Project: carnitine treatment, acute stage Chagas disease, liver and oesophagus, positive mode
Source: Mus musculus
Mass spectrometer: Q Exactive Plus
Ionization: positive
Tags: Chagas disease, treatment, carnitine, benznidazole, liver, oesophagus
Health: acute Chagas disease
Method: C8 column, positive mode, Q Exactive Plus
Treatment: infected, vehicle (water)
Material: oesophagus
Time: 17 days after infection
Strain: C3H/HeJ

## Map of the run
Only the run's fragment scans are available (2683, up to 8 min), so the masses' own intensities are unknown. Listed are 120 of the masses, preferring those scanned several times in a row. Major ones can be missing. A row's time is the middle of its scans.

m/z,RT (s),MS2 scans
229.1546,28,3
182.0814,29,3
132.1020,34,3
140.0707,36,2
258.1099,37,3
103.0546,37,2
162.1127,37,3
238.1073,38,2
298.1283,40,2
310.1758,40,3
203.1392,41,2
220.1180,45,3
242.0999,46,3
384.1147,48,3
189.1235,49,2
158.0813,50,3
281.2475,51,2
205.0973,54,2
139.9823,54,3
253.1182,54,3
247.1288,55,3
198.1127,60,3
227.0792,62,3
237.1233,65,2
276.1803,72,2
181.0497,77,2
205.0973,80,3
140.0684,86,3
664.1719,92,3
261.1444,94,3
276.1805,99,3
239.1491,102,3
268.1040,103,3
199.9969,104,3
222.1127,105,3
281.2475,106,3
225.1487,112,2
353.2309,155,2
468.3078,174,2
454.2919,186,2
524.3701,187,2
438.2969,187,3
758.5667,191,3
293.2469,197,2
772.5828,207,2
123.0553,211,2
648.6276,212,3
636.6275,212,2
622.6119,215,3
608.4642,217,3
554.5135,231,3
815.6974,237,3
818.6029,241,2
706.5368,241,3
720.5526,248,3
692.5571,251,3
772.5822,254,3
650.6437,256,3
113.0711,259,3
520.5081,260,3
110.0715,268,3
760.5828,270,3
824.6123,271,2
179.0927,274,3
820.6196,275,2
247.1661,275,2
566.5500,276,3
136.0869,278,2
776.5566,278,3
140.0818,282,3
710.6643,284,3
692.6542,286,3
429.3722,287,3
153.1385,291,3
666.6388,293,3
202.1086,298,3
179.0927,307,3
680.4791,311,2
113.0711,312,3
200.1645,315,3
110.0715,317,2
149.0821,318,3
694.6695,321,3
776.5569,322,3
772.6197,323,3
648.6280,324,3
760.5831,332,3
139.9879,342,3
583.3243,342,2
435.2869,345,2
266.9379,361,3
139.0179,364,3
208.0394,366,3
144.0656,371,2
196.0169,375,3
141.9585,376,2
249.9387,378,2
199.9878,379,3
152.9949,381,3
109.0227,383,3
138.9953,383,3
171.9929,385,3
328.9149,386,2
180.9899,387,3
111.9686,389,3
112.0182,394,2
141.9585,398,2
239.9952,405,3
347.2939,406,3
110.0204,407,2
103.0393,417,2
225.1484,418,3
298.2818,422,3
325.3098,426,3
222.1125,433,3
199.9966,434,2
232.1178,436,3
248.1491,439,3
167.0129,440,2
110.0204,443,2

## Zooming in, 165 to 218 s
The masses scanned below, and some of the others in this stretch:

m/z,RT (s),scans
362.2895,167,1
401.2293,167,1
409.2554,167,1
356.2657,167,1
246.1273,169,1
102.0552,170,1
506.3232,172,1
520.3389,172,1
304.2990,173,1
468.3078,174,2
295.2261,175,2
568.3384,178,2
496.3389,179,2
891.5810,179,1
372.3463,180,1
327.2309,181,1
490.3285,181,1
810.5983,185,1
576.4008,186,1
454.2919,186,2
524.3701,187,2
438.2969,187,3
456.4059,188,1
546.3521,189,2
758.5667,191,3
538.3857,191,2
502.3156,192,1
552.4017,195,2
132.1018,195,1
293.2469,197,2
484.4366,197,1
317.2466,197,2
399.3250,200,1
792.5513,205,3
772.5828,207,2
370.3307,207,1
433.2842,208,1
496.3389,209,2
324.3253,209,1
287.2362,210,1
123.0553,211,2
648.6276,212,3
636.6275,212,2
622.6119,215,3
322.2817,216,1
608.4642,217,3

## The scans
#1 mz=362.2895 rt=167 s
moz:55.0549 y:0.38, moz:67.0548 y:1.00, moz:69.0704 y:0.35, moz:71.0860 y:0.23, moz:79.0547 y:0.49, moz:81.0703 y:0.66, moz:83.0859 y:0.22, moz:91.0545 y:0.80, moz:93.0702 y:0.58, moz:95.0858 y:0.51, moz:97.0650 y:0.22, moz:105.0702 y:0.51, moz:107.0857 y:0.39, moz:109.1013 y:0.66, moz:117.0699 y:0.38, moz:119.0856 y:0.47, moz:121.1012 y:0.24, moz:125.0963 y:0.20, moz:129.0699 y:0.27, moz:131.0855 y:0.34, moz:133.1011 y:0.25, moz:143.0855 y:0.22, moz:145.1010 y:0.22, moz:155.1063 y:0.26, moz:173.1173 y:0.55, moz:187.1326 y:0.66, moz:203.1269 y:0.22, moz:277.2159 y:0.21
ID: C19H40NO5+; most likely C19H36O5 as [M+NH4]+. No structure assigned. Confidence 0.94.
Peak formulas, by exact mass:
  55.0549: C4H7+
  67.0548: C5H7+
  69.0704: C5H9+
  71.0860: C5H11+
  79.0547: C6H7+
  81.0703: C6H9+
  83.0859: C6H11+
  91.0545: C7H7+
  93.0702: C7H9+
  95.0858: C7H11+
  97.0650: C6H9O+
  105.0702: C8H9+
  107.0857: C8H11+
  109.1013: C8H13+
  117.0699: C9H9+
  119.0856: C9H11+
  121.1012: C9H13+
  125.0963: C8H13O+
  129.0699: C10H9+
  131.0855: C10H11+
  133.1011: C10H13+
  143.0855: C11H11+
  145.1010: C11H13+
  155.1063: C9H15O2+
  173.1173: C9H17O3+
  187.1326: C10H19O3+
  277.2159: C18H29O2+

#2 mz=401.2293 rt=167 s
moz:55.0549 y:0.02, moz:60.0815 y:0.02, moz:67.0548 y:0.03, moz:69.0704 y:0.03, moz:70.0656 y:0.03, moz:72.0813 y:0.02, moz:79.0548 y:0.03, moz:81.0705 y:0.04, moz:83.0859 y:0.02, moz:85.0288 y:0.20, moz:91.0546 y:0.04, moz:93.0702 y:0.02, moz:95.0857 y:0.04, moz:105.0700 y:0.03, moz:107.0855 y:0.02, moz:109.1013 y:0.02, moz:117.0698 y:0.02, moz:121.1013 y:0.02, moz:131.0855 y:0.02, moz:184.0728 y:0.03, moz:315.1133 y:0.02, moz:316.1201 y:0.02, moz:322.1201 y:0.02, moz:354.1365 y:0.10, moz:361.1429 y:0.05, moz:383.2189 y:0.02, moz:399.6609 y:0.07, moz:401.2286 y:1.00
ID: Precursor loses H2O to 383.2189. By mass alone: 131.0855 C10H11+, 121.1013 C9H13+, 117.0698 C9H9+, 109.1013 C8H13+, 107.0855 C8H11+, 105.0700 C8H9+, 95.0857 C7H11+, 93.0702 C7H9+, 91.0546 C7H7+, 85.0288 C4H5O2+, 83.0859 C6H11+, 81.0705 C6H9+, 79.0548 C6H7+, 72.0813 C4H10N+, 70.0656 C4H8N+, 69.0704 C5H9+, 67.0548 C5H7+, 60.0815 C3H10N+, 55.0549 C4H7+. Possible markers: 91.0546 (benzyl or tropylium), 85.0288 (the acylcarnitine marker). No confident formula. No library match.

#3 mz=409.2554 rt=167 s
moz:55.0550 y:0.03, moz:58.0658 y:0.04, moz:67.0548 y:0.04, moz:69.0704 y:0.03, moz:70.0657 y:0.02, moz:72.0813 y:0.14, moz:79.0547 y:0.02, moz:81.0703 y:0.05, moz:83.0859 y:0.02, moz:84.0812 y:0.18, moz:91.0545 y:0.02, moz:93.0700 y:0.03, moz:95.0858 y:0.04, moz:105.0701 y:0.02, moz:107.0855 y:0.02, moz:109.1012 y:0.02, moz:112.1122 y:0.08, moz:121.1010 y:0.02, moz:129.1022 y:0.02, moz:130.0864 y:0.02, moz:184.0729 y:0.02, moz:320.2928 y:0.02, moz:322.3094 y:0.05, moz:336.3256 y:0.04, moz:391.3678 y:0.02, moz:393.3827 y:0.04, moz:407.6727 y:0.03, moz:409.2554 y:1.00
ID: By mass alone: 121.1010 C9H13+, 112.1122 C7H14N+, 109.1012 C8H13+, 107.0855 C8H11+, 105.0701 C8H9+, 95.0858 C7H11+, 93.0700 C7H9+, 91.0545 C7H7+, 84.0812 C5H10N+, 83.0859 C6H11+, 81.0703 C6H9+, 79.0547 C6H7+, 72.0813 C4H10N+, 70.0657 C4H8N+, 69.0704 C5H9+, 67.0548 C5H7+, 58.0658 C3H8N+, 55.0550 C4H7+. Possible markers: 84.0812 (lysine or pipecolate immonium). No confident formula. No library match.

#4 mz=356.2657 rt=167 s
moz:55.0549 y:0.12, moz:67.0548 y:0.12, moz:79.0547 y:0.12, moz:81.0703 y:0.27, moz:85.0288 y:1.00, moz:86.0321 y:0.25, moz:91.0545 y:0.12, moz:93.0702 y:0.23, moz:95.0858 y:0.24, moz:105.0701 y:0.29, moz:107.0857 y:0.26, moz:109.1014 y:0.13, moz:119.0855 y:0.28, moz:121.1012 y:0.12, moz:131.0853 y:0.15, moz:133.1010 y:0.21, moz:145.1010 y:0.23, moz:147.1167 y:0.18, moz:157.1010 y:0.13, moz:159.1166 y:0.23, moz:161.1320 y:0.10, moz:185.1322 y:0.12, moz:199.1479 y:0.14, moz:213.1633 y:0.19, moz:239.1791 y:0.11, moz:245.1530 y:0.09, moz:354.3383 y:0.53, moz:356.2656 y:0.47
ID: By mass alone: 161.1320 C12H17+, 159.1166 C12H15+, 147.1167 C11H15+, 145.1010 C11H13+, 133.1010 C10H13+, 131.0853 C10H11+, 121.1012 C9H13+, 119.0855 C9H11+, 109.1014 C8H13+, 107.0857 C8H11+, 105.0701 C8H9+, 95.0858 C7H11+, 93.0702 C7H9+, 91.0545 C7H7+, 85.0288 C4H5O2+, 81.0703 C6H9+, 79.0547 C6H7+, 67.0548 C5H7+, 55.0549 C4H7+. No confident formula. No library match.

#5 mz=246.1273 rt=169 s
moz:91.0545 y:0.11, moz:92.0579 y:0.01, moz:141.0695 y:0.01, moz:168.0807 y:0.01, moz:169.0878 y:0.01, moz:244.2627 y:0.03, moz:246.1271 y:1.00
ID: Ion formula probably C18H16N+. Confidence 0.70.
Peak formulas, by exact mass:
  91.0545: C7H7+
  141.0695: C11H9+
  168.0807: C12H10N+
  246.1271: C18H16N+ precursor

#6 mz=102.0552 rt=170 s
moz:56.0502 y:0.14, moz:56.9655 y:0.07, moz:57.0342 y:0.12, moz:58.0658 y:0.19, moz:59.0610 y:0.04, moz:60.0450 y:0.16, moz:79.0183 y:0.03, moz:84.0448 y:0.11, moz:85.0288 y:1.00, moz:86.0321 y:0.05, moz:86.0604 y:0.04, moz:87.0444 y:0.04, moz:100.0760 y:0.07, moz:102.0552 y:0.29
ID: Ion formula C4H8NO2+; adduct and structure open. Confidence 1.00.
Peak formulas, by exact mass:
  56.0502: C3H6N+
  57.0342: C3H5O+
  58.0658: C3H8N+
  60.0450: C2H6NO+
  84.0448: C4H6NO+
  85.0288: C4H5O2+
  102.0552: C4H8NO2+ precursor

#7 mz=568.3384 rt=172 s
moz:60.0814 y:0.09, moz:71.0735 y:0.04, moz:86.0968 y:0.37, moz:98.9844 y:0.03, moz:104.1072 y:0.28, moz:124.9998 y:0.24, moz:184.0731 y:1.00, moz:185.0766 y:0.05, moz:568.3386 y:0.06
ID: lysophosphatidylcholine; LPC 22:6; C30H50NO7P; [M+H]+. Double-bond position and branching are not determined.
Peak formulas, by exact mass:
  60.0814: C3H10N+
  86.0968: C5H12N+
  104.1072: C5H14NO+
  124.9998: C2H6O4P+
  184.0731: C5H15NO4P+
  568.3386: C30H51NO7P+ precursor

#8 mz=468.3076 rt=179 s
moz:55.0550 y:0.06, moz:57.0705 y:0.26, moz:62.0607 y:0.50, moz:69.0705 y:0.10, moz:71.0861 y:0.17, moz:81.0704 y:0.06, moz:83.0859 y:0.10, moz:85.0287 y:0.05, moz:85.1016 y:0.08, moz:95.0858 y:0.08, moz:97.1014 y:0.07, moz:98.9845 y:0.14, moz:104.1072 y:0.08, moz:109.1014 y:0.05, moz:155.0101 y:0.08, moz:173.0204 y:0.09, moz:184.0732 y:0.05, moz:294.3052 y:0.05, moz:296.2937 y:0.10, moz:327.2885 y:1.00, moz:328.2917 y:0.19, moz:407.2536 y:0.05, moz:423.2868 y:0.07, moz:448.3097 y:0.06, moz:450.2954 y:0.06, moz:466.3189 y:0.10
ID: Lipid: LPE 17:0 (C22H46NO7P, [M+H]+).
Peak formulas, by exact mass:
  55.0550: C4H7+
  57.0705: C4H9+
  62.0607: C2H8NO+
  69.0705: C5H9+
  71.0861: C5H11+
  81.0704: C6H9+
  83.0859: C6H11+
  85.0287: C4H5O2+
  85.1016: C6H13+
  95.0858: C7H11+
  97.1014: C7H13+
  98.9845: H4O4P+
  109.1014: C8H13+
  155.0101: C3H8O5P+
  173.0204: C3H10O6P+
  327.2885: C20H39O3+
  423.2868: C21H44O6P+

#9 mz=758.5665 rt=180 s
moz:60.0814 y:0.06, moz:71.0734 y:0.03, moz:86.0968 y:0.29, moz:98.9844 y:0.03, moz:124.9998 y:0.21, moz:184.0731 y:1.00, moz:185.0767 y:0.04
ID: phosphatidylcholine; PC 34:2; C42H80NO8P; [M+H]+. Sum composition; the individual chains are not resolved.
Peak formulas, by exact mass:
  60.0814: C3H10N+
  86.0968: C5H12N+
  124.9998: C2H6O4P+
  184.0731: C5H15NO4P+

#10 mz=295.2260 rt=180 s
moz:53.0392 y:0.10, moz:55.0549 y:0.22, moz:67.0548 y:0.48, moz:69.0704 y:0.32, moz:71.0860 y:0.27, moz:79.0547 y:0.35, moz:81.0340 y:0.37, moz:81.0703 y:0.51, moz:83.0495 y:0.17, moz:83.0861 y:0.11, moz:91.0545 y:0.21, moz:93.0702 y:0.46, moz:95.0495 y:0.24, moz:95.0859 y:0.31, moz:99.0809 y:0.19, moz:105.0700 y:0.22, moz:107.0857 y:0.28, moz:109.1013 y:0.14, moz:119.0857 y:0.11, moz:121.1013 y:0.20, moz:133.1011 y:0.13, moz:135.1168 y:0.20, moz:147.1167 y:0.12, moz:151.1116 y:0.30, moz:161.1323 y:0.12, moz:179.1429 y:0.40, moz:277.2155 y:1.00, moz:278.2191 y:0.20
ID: Ion formula C18H31O3+; adduct and structure open. Confidence 1.00.
Peak formulas, by exact mass:
  53.0392: C4H5+
  55.0549: C4H7+
  67.0548: C5H7+
  69.0704: C5H9+
  71.0860: C5H11+
  79.0547: C6H7+
  81.0340: C5H5O+
  81.0703: C6H9+
  83.0495: C5H7O+
  83.0861: C6H11+
  91.0545: C7H7+
  93.0702: C7H9+
  95.0495: C6H7O+
  95.0859: C7H11+
  99.0809: C6H11O+
  105.0700: C8H9+
  107.0857: C8H11+
  109.1013: C8H13+
  119.0857: C9H11+
  121.1013: C9H13+
  133.1011: C10H13+
  135.1168: C10H15+
  147.1167: C11H15+
  151.1116: C10H15O+
  161.1323: C12H17+
  179.1429: C12H19O+
  277.2155: C18H29O2+

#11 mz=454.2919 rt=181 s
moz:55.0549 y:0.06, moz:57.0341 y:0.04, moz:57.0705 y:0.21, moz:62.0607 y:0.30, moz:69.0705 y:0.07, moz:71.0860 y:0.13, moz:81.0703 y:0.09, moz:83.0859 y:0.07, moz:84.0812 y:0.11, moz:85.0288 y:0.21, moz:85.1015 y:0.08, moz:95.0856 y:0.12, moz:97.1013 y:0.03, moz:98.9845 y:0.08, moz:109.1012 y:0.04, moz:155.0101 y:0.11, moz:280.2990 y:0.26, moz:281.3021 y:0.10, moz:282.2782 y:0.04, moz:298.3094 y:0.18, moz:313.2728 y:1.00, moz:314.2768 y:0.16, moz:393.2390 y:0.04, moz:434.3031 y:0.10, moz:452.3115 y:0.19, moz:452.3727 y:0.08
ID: Level 3: LPE 16:0 | C21H44NO7P | [M+H]+.
Peak formulas, by exact mass:
  55.0549: C4H7+
  57.0705: C4H9+
  62.0607: C2H8NO+
  69.0705: C5H9+
  71.0860: C5H11+
  81.0703: C6H9+
  83.0859: C6H11+
  84.0812: C5H10N+
  85.0288: C4H5O2+
  85.1015: C6H13+
  95.0856: C7H11+
  98.9845: H4O4P+
  109.1012: C8H13+
  155.0101: C3H8O5P+
  280.2990: C19H38N+
  313.2728: C19H37O3+

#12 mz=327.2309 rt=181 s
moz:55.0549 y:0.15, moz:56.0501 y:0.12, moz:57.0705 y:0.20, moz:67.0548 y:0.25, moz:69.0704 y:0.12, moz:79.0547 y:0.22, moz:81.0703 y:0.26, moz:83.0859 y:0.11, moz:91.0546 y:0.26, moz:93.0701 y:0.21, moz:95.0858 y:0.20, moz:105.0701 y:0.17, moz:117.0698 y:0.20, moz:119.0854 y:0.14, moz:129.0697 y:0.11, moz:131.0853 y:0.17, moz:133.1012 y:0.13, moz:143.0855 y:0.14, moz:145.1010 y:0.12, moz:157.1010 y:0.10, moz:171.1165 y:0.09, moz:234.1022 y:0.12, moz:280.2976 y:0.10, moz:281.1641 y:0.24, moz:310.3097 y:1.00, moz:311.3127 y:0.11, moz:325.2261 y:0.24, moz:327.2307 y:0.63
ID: Ion formula probably C22H31O2+. Confidence 0.80.
Peak formulas, by exact mass:
  55.0549: C4H7+
  57.0705: C4H9+
  67.0548: C5H7+
  69.0704: C5H9+
  79.0547: C6H7+
  81.0703: C6H9+
  83.0859: C6H11+
  91.0546: C7H7+
  93.0701: C7H9+
  95.0858: C7H11+
  105.0701: C8H9+
  117.0698: C9H9+
  119.0854: C9H11+
  129.0697: C10H9+
  131.0853: C10H11+
  133.1012: C10H13+
  143.0855: C11H11+
  145.1010: C11H13+
  157.1010: C12H13+
  171.1165: C13H15+
  327.2307: C22H31O2+ precursor

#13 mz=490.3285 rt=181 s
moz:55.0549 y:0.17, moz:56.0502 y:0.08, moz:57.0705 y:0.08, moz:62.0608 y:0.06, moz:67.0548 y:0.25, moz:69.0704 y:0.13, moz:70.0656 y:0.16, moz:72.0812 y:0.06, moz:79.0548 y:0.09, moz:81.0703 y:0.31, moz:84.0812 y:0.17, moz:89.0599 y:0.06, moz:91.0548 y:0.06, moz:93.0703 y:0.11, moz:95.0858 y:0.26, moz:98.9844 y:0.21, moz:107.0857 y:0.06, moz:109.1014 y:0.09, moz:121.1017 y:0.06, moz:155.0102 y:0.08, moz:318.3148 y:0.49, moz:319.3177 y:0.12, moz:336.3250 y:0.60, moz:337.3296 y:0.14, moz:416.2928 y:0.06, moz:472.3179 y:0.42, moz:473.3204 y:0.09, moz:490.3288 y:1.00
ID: C25H49NO6P+; most likely C25H48NO6P as [M+H]+. No structure assigned. Confidence 0.92.
Peak formulas, by exact mass:
  55.0549: C4H7+
  56.0502: C3H6N+
  57.0705: C4H9+
  62.0608: C2H8NO+
  67.0548: C5H7+
  69.0704: C5H9+
  70.0656: C4H8N+
  72.0812: C4H10N+
  79.0548: C6H7+
  81.0703: C6H9+
  84.0812: C5H10N+
  91.0548: C7H7+
  93.0703: C7H9+
  95.0858: C7H11+
  98.9844: H4O4P+
  107.0857: C8H11+
  109.1014: C8H13+
  121.1017: C9H13+
  155.0102: C3H8O5P+
  318.3148: C22H40N+
  336.3250: C22H42NO+
  416.2928: C22H43NO4P+
  472.3179: C25H47NO5P+
  490.3288: C25H49NO6P+ precursor
Possible structures for C25H48NO6P [M+H]+ (probability):
  CCCCCC=CCC=CCC=CCCCCCCCNCCOP(=O)(O)OCC(O)CO (in silico), p=0.06
  other, p=0.94

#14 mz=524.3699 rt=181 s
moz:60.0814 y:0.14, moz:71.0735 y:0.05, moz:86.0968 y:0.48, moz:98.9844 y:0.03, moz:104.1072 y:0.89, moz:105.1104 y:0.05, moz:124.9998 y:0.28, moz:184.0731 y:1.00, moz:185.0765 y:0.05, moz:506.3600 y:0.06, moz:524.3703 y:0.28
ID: Lipid: LPC 18:0 (C26H54NO7P, [M+H]+).
Peak formulas, by exact mass:
  60.0814: C3H10N+
  86.0968: C5H12N+
  104.1072: C5H14NO+
  124.9998: C2H6O4P+
  184.0731: C5H15NO4P+
  506.3600: C26H53NO6P+
  524.3703: C26H55NO7P+ precursor

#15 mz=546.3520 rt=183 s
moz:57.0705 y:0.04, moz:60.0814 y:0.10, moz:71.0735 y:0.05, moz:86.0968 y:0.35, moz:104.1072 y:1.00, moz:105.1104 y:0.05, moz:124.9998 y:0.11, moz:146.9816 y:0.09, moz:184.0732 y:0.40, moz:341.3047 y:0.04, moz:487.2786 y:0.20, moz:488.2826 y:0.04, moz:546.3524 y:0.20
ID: Comes out with scan 14, and the two masses fit one molecule, C26H54NO7P, as [M+H]+ there and [M+Na]+ here. Level 3: C26H54NO7P | [M+Na]+ | LPC 18:0 or isomer.
Peak formulas, by exact mass:
  57.0705: C4H9+
  60.0814: C3H10N+
  86.0968: C5H12N+
  104.1072: C5H14NO+
  146.9816: C2H5NaO4P+
  341.3047: C21H41O3+
  487.2786: C23H45NaO7P+
  546.3524: C26H54NNaO7P+ precursor

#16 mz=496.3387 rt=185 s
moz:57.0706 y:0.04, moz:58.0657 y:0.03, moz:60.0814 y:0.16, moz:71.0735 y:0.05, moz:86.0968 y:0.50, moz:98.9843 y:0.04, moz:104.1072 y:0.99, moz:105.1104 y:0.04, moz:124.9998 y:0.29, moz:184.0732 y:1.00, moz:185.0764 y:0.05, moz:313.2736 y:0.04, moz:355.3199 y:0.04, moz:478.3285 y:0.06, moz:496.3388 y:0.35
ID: Lipid: LPC 16:0 (C24H50NO7P, [M+H]+).
Peak formulas, by exact mass:
  57.0706: C4H9+
  60.0814: C3H10N+
  86.0968: C5H12N+
  104.1072: C5H14NO+
  124.9998: C2H6O4P+
  184.0732: C5H15NO4P+
  313.2736: C19H37O3+
  478.3285: C24H49NO6P+
  496.3388: C24H51NO7P+ precursor

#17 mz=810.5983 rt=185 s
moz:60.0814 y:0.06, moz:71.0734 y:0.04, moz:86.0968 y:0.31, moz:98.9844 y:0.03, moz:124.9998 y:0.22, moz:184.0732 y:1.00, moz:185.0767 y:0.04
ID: [M+H]+ of PC 38:4, C46H84NO8P (rule-based lipid annotation). Only the total of carbons and double bonds is known.
Peak formulas, by exact mass:
  60.0814: C3H10N+
  86.0968: C5H12N+
  124.9998: C2H6O4P+
  184.0732: C5H15NO4P+

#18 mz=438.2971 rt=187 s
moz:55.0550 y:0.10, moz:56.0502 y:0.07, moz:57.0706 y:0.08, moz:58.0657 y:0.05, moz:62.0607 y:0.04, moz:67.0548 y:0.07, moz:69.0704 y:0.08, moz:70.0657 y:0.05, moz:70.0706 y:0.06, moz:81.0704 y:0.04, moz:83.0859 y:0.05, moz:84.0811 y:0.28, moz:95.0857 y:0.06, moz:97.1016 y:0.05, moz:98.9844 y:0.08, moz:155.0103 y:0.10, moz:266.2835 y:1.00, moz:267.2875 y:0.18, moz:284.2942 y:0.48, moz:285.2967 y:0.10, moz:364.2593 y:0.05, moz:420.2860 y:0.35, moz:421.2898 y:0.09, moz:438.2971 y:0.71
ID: Tentative: LPE O-16:1 (C21H44NO6P, [M+H]+). The chain is known only by its carbons and double bonds.
Peak formulas, by exact mass:
  81.0704: C6H9+
  83.0859: C6H11+
  84.0811: C5H10N+
  95.0857: C7H11+
  97.1016: C7H13+
  98.9844: H4O4P+
  155.0103: C3H8O5P+
  266.2835: C18H36N+
  284.2942: C18H38NO+
  420.2860: C21H43NO5P+
  438.2971: C21H45NO6P+ precursor

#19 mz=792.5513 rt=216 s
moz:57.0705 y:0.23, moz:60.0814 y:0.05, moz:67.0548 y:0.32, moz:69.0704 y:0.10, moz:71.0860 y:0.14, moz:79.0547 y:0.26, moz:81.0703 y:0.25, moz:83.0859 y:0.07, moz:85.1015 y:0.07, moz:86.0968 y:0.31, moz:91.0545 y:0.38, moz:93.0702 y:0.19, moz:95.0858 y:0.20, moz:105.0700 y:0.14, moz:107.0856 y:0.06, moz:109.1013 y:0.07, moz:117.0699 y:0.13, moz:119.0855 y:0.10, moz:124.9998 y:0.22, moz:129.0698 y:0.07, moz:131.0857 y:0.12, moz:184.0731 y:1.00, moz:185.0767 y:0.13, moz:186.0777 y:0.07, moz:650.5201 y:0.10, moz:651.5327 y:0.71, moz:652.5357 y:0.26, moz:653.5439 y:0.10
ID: Ion formula probably C45H79NO8P+. Confidence 0.88.
Peak formulas, by exact mass:
  57.0705: C4H9+
  60.0814: C3H10N+
  67.0548: C5H7+
  69.0704: C5H9+
  71.0860: C5H11+
  79.0547: C6H7+
  81.0703: C6H9+
  83.0859: C6H11+
  85.1015: C6H13+
  86.0968: C5H12N+
  91.0545: C7H7+
  93.0702: C7H9+
  95.0858: C7H11+
  105.0700: C8H9+
  107.0856: C8H11+
  109.1013: C8H13+
  117.0699: C9H9+
  119.0855: C9H11+
  124.9998: C2H6O4P+
  129.0698: C10H9+
  131.0857: C10H11+
  184.0731: C5H15NO4P+

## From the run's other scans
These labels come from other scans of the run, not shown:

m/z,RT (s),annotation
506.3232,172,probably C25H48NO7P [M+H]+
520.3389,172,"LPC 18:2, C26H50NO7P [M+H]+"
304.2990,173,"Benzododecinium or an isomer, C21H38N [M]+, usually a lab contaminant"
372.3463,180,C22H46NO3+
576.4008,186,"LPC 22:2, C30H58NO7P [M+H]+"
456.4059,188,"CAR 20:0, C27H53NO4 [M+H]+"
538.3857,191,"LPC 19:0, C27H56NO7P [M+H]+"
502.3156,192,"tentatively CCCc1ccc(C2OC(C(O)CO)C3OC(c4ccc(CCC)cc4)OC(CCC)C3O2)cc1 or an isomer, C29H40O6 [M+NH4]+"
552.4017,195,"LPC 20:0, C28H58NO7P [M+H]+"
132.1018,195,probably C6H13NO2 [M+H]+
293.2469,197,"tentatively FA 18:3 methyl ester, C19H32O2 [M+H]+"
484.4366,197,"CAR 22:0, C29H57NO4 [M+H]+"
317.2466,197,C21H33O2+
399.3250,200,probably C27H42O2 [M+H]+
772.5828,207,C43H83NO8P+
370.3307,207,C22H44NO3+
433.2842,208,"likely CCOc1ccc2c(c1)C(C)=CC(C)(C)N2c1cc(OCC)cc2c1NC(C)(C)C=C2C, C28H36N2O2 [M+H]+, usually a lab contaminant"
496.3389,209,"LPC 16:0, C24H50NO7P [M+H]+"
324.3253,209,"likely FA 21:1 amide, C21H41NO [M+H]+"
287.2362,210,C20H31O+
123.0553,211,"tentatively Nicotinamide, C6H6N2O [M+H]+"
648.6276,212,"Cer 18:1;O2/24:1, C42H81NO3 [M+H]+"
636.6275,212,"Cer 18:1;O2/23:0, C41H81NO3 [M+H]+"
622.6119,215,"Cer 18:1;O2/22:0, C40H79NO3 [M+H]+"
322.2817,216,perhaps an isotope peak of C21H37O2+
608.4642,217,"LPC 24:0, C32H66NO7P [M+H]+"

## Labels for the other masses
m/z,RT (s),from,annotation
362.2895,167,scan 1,probably C19H36O5 [M+NH4]+
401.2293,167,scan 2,unlabelled
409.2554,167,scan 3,unlabelled
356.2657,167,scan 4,unlabelled
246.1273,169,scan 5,tentatively C18H16N+
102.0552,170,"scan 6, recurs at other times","C4H8NO2+ (perhaps background, or a peak's tail)"
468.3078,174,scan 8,"LPE 17:0, C22H46NO7P [M+H]+"
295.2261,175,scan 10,C18H31O3+
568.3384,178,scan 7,"LPC 22:6, C30H50NO7P [M+H]+"
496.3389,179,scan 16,"LPC 16:0, C24H50NO7P [M+H]+"
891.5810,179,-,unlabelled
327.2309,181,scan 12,tentatively C22H31O2+
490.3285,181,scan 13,probably C25H48NO6P [M+H]+
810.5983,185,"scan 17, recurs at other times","PC 38:4, C46H84NO8P [M+H]+ (perhaps background, or a peak's tail)"
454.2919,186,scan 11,"LPE 16:0, C21H44NO7P [M+H]+"
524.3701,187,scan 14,"LPC 18:0, C26H54NO7P [M+H]+"
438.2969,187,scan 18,"tentatively LPE O-16:1 or an isomer, C21H44NO6P [M+H]+"
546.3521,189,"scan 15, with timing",probably [M+Na]+ of the molecule that gives 524.3701 (LPC 18:0)
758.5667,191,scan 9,"PC 34:2, C42H80NO8P [M+H]+"
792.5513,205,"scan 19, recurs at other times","tentatively C45H79NO8P+ (perhaps background, or a peak's tail)"

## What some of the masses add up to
- At 187 s, 2 masses probably come from one molecule, LPC 18:0 (C26H54NO7P): 524.3701 [M+H]+ and 546.3521 [M+Na]+.